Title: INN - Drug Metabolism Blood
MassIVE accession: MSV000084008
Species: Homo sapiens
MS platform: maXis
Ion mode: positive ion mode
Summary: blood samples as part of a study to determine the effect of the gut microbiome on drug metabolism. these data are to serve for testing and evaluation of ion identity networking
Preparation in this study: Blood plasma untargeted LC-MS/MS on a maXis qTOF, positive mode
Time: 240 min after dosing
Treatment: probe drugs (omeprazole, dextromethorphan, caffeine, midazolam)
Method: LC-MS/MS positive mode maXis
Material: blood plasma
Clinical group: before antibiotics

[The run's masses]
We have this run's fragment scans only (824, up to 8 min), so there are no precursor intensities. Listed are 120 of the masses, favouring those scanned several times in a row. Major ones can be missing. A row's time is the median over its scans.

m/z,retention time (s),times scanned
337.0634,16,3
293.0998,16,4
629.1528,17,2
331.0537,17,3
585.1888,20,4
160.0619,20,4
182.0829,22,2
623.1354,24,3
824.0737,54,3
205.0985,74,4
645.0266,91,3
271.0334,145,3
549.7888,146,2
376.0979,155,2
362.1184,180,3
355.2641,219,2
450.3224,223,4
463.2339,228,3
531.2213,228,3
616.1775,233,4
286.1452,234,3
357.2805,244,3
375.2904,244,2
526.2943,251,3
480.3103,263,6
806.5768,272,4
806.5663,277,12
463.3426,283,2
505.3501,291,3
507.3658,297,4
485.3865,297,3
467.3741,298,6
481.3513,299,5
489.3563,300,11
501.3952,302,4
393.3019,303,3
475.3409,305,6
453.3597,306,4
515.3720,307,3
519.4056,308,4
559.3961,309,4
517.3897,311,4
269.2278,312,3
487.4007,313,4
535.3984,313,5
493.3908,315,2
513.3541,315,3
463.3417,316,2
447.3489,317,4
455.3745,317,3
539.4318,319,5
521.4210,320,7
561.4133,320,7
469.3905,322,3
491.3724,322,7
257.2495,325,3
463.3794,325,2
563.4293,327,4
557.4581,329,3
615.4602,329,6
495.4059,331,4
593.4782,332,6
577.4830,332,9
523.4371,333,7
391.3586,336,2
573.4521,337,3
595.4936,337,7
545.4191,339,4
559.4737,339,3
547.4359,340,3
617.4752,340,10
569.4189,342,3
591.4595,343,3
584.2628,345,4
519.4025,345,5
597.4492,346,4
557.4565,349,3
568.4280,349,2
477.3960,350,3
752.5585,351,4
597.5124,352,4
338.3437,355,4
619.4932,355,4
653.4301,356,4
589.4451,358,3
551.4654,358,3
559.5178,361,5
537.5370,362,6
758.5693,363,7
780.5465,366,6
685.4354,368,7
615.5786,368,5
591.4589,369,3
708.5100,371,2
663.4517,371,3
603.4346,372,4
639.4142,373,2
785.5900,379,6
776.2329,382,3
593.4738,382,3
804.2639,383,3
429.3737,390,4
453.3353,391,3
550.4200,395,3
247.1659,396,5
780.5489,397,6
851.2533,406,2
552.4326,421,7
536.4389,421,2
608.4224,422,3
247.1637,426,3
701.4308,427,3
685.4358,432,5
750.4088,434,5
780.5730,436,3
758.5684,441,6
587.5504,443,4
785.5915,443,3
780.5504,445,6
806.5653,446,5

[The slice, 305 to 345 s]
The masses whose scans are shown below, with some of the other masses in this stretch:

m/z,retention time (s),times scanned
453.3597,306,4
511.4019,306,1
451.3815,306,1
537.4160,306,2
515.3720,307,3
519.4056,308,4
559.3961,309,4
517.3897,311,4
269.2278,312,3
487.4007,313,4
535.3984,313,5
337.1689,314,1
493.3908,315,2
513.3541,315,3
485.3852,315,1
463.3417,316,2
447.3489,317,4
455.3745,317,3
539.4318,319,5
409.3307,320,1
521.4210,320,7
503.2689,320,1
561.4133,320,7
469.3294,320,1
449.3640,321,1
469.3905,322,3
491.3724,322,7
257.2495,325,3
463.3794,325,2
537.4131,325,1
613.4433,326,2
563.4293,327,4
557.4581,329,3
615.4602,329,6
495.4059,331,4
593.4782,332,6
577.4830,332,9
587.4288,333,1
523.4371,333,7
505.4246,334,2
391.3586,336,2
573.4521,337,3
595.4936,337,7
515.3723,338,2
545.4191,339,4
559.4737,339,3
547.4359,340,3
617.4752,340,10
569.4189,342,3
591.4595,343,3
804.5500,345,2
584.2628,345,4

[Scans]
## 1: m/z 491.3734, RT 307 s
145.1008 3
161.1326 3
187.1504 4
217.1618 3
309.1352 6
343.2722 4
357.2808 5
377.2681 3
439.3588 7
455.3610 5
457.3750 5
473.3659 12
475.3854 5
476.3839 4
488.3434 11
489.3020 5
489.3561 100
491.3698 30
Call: Precursor loses H2O to 473.3659. Best ion formula, uncertain: C30H51O5+.

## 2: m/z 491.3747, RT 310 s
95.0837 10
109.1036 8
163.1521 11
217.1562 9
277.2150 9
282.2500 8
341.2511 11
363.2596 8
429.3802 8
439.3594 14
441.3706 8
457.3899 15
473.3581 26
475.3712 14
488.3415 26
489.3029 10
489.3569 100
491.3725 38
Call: Best ion formula, uncertain: C30H51O5+.

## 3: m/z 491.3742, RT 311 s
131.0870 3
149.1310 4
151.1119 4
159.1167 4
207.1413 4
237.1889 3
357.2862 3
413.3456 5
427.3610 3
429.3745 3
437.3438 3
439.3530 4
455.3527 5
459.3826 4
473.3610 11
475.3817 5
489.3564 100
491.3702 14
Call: Precursor loses H2O to 473.3610. Best ion formula, uncertain: C30H51O5+.

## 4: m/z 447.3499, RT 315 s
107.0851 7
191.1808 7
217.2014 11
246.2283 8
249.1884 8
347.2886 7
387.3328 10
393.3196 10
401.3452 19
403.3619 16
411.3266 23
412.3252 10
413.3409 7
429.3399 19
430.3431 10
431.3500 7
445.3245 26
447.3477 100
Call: Precursor loses H2O to 429.3399, 2 H2O to 411.3266, CO2 to 403.3619, CH2O2 to 401.3452. Composition C28H47O4+; not identified further. A better scan would help confirm this. (p = 0.92)

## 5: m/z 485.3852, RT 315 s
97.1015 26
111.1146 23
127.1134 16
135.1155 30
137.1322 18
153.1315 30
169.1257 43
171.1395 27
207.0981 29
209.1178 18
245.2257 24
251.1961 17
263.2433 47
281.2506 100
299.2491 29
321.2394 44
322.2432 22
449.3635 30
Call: Precursor loses 2 H2O to 449.3635. Best ion formula, uncertain: C28H53O6+. Another ion of the same compound would help confirm this. Some main peaks are unassigned, so the spectrum may be mixed.

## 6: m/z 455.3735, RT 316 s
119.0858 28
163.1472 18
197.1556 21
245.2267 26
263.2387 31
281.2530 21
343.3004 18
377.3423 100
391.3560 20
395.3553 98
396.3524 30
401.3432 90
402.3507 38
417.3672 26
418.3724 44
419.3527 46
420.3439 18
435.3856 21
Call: Precursor loses 2 H2O to 419.3527, 3 H2O to 401.3432, C2H4O2 to 395.3553, CH2O2 + H2O to 391.3560. C27H51O5+; most likely C27H50O5 as [M+H]+. No structure assigned. (p = 0.82)

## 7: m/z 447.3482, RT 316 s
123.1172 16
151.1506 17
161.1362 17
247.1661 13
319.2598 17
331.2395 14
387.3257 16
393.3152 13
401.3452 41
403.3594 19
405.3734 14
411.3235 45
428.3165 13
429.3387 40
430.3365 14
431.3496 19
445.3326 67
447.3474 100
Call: Precursor loses H2O to 429.3387, 2 H2O to 411.3235, CO2 to 403.3594, CH2O2 to 401.3452. Composition C28H47O4+; not identified further.

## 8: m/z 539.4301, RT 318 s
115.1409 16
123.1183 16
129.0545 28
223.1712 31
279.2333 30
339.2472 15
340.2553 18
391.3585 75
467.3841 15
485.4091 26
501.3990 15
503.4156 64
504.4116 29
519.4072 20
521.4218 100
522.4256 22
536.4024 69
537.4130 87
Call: Precursor loses H2O to 521.4218. Best ion formula, uncertain: C32H59O6+.

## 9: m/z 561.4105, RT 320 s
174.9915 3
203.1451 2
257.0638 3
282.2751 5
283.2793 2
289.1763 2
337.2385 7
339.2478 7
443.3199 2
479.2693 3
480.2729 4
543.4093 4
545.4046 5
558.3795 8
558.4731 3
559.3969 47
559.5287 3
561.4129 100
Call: Best ion formula, uncertain: C32H58NaO6+. A better scan would help confirm this.

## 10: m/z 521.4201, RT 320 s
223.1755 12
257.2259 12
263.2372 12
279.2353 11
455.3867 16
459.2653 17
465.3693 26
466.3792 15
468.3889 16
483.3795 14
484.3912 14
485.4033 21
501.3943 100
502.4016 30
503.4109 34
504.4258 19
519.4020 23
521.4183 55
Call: Precursor loses H2O to 503.4109. Best ion formula, uncertain: C32H57O5+. A better scan would help confirm this.

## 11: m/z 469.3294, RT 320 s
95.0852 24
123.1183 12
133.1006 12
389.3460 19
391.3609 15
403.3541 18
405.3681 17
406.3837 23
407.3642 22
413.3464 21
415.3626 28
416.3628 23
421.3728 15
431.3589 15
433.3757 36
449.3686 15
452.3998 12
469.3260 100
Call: Best ion formula, uncertain: C28H46NaO4+. Another ion of the same compound would help confirm this. Some main peaks are unassigned, so the spectrum may be mixed.

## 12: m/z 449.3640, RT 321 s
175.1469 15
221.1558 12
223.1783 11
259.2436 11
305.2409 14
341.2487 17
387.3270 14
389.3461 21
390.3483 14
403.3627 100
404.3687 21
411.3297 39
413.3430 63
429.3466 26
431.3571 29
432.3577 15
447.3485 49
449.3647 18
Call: Precursor loses 2 H2O to 413.3430, C2H4O2 to 389.3461. Best ion formula, uncertain: C28H49O4+.

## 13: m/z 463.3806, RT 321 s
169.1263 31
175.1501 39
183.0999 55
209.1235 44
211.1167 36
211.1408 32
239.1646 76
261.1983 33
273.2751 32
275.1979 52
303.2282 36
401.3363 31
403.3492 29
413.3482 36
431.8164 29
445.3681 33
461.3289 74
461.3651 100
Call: Precursor loses H2O to 445.3681. Best ion formula, uncertain: C29H51O4+. A better scan would help confirm this.

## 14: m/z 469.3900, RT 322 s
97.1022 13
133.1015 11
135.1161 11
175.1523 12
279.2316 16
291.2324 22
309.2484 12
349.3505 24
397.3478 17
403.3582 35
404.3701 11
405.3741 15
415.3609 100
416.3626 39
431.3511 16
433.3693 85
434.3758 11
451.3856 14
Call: Precursor loses 2 H2O to 433.3693, 3 H2O to 415.3609, CH2O2 + H2O to 405.3741. Best ion formula, uncertain: C28H53O5+. (p = 0.73)

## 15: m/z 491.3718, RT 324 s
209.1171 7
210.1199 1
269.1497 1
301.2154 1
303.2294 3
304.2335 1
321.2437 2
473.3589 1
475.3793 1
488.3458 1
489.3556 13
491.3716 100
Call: C28H52NaO5+; most likely C28H52O5 as [M+Na]+. No structure assigned.

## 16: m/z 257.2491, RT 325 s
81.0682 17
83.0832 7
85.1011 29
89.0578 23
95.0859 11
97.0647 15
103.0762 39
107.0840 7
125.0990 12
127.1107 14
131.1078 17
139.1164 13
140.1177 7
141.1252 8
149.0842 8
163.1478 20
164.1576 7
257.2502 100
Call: C16H33O2+; most likely C16H32O2 as [M+H]+. No structure assigned. (p = 0.85). Likely class: Fatty Acyls.
Chance of each structure for C16H32O2 [M+H]+: Methyl pentadecanoate, CCCCCCCCCCCCCCC(=O)OC (33%); other (67%)

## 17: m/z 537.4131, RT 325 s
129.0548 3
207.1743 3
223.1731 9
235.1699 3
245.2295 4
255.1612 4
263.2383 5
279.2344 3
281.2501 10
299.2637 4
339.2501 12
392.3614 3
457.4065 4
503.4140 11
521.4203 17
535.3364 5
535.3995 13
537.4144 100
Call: Unknown.

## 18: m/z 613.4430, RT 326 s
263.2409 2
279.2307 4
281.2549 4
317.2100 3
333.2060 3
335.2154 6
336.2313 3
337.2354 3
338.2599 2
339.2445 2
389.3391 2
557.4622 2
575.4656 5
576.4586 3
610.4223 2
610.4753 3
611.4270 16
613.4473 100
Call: Best ion formula, uncertain: C38H61O6+. A better scan would help confirm this.

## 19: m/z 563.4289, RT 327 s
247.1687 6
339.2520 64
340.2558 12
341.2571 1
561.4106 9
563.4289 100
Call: Best ion formula, uncertain: C32H60NaO6+. (p = 0.59)

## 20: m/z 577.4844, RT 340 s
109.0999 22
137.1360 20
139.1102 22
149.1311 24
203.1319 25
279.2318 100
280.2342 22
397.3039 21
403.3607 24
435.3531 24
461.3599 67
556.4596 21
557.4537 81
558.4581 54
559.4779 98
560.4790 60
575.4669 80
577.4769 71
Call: Precursor loses H2O to 559.4779. Best ion formula, uncertain: C36H65O5+. (p = 0.83)

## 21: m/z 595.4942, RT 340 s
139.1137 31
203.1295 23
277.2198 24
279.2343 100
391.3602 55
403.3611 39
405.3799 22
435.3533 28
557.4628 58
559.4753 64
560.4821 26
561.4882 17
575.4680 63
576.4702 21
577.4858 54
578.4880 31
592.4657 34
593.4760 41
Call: Precursor loses H2O to 577.4858, 2 H2O to 559.4753. C36H67O6+; most likely C36H66O6 as [M+H]+. No structure assigned. (p = 0.82)

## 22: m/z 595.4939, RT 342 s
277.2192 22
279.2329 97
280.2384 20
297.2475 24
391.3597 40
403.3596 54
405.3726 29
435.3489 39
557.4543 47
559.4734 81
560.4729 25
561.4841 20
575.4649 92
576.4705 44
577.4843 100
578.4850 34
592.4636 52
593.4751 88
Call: Precursor loses H2O to 577.4843, 2 H2O to 559.4734. Best ion formula, uncertain: C36H67O6+. A better scan would help confirm this. (p = 0.78)

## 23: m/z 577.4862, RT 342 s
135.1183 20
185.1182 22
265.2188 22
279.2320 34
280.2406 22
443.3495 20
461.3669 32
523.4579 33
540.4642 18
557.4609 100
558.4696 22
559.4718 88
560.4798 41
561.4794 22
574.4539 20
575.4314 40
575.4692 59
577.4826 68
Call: Appears at about the same time as scan 21, and together they fit one molecule, C36H66O6, as [M+H]+ there and [M+H-H2O]+ here. That would make the ion C36H65O5+.

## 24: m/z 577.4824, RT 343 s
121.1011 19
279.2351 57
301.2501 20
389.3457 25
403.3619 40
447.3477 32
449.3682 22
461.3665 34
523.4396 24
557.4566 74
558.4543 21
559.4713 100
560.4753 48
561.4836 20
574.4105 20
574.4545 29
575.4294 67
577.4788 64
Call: Appears at about the same time as scan 21, and the two masses fit one molecule, C36H66O6, as [M+H]+ there and [M+H-H2O]+ here. So this ion is probably C36H65O5+.

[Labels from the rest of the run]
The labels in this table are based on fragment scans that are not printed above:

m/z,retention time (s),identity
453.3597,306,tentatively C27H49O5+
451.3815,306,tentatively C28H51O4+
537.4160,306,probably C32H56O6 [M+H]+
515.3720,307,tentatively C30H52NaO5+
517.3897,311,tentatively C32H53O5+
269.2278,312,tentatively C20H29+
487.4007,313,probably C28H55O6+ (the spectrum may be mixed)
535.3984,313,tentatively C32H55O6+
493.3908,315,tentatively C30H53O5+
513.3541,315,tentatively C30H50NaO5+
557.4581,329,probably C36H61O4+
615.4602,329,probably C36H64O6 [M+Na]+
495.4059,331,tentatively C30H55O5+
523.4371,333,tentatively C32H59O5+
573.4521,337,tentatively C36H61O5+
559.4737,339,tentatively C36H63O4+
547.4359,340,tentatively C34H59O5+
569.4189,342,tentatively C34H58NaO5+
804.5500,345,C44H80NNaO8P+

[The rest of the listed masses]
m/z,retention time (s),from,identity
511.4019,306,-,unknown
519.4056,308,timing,probably [M+H-H2O]+ of the molecule that gives 537.4160 (C32H56O6)
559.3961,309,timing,probably [M+Na]+ of the molecule that gives 537.4160 (C32H56O6)
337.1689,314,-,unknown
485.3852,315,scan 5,tentatively C28H53O6+ (the spectrum may be mixed)
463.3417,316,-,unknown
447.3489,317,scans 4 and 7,probably C28H47O4+
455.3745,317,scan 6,probably C27H50O5 [M+H]+
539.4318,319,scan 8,tentatively C32H59O6+
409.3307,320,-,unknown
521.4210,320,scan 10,tentatively C32H57O5+
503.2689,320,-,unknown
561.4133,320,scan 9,tentatively C32H58NaO6+
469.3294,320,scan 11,tentatively C28H46NaO4+ (the spectrum may be mixed)
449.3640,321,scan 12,tentatively C28H49O4+
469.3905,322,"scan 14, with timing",probably [M+H]+ of the molecule that gives 491.3724 (C28H52O5)
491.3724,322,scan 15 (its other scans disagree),probably C28H52O5 [M+Na]+
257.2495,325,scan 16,probably C16H32O2 [M+H]+
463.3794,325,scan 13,tentatively C29H51O4+
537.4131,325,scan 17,unknown
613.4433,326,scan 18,tentatively C38H61O6+
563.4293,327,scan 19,tentatively C32H60NaO6+
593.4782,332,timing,probably [M+H]+ of the molecule that gives 615.4602 (C36H64O6)
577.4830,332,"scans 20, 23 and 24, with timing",probably [M+H-H2O]+ of the molecule that gives 595.4936 (C36H66O6)
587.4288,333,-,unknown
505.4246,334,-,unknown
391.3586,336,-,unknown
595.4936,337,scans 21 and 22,probably C36H66O6 [M+H]+
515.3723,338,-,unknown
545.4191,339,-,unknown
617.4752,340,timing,probably [M+Na]+ of the molecule that gives 595.4936 (C36H66O6)
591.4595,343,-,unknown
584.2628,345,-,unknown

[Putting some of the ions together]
- At 306 s, 3 masses probably come from one molecule, C32H56O6: 537.4160 [M+H]+, 559.3961 [M+Na]+ and 519.4056 [M+H-H2O]+.
- At 322 s, 2 masses probably come from one molecule, C28H52O5: 491.3724 [M+Na]+ and 469.3905 [M+H]+.
- At 329 s, 2 masses probably come from one molecule, C36H64O6: 615.4602 [M+Na]+ and 593.4782 [M+H]+.
- At 337 s, 3 masses probably come from one molecule, C36H66O6: 595.4936 [M+H]+, 617.4752 [M+Na]+ and 577.4830 [M+H-H2O]+.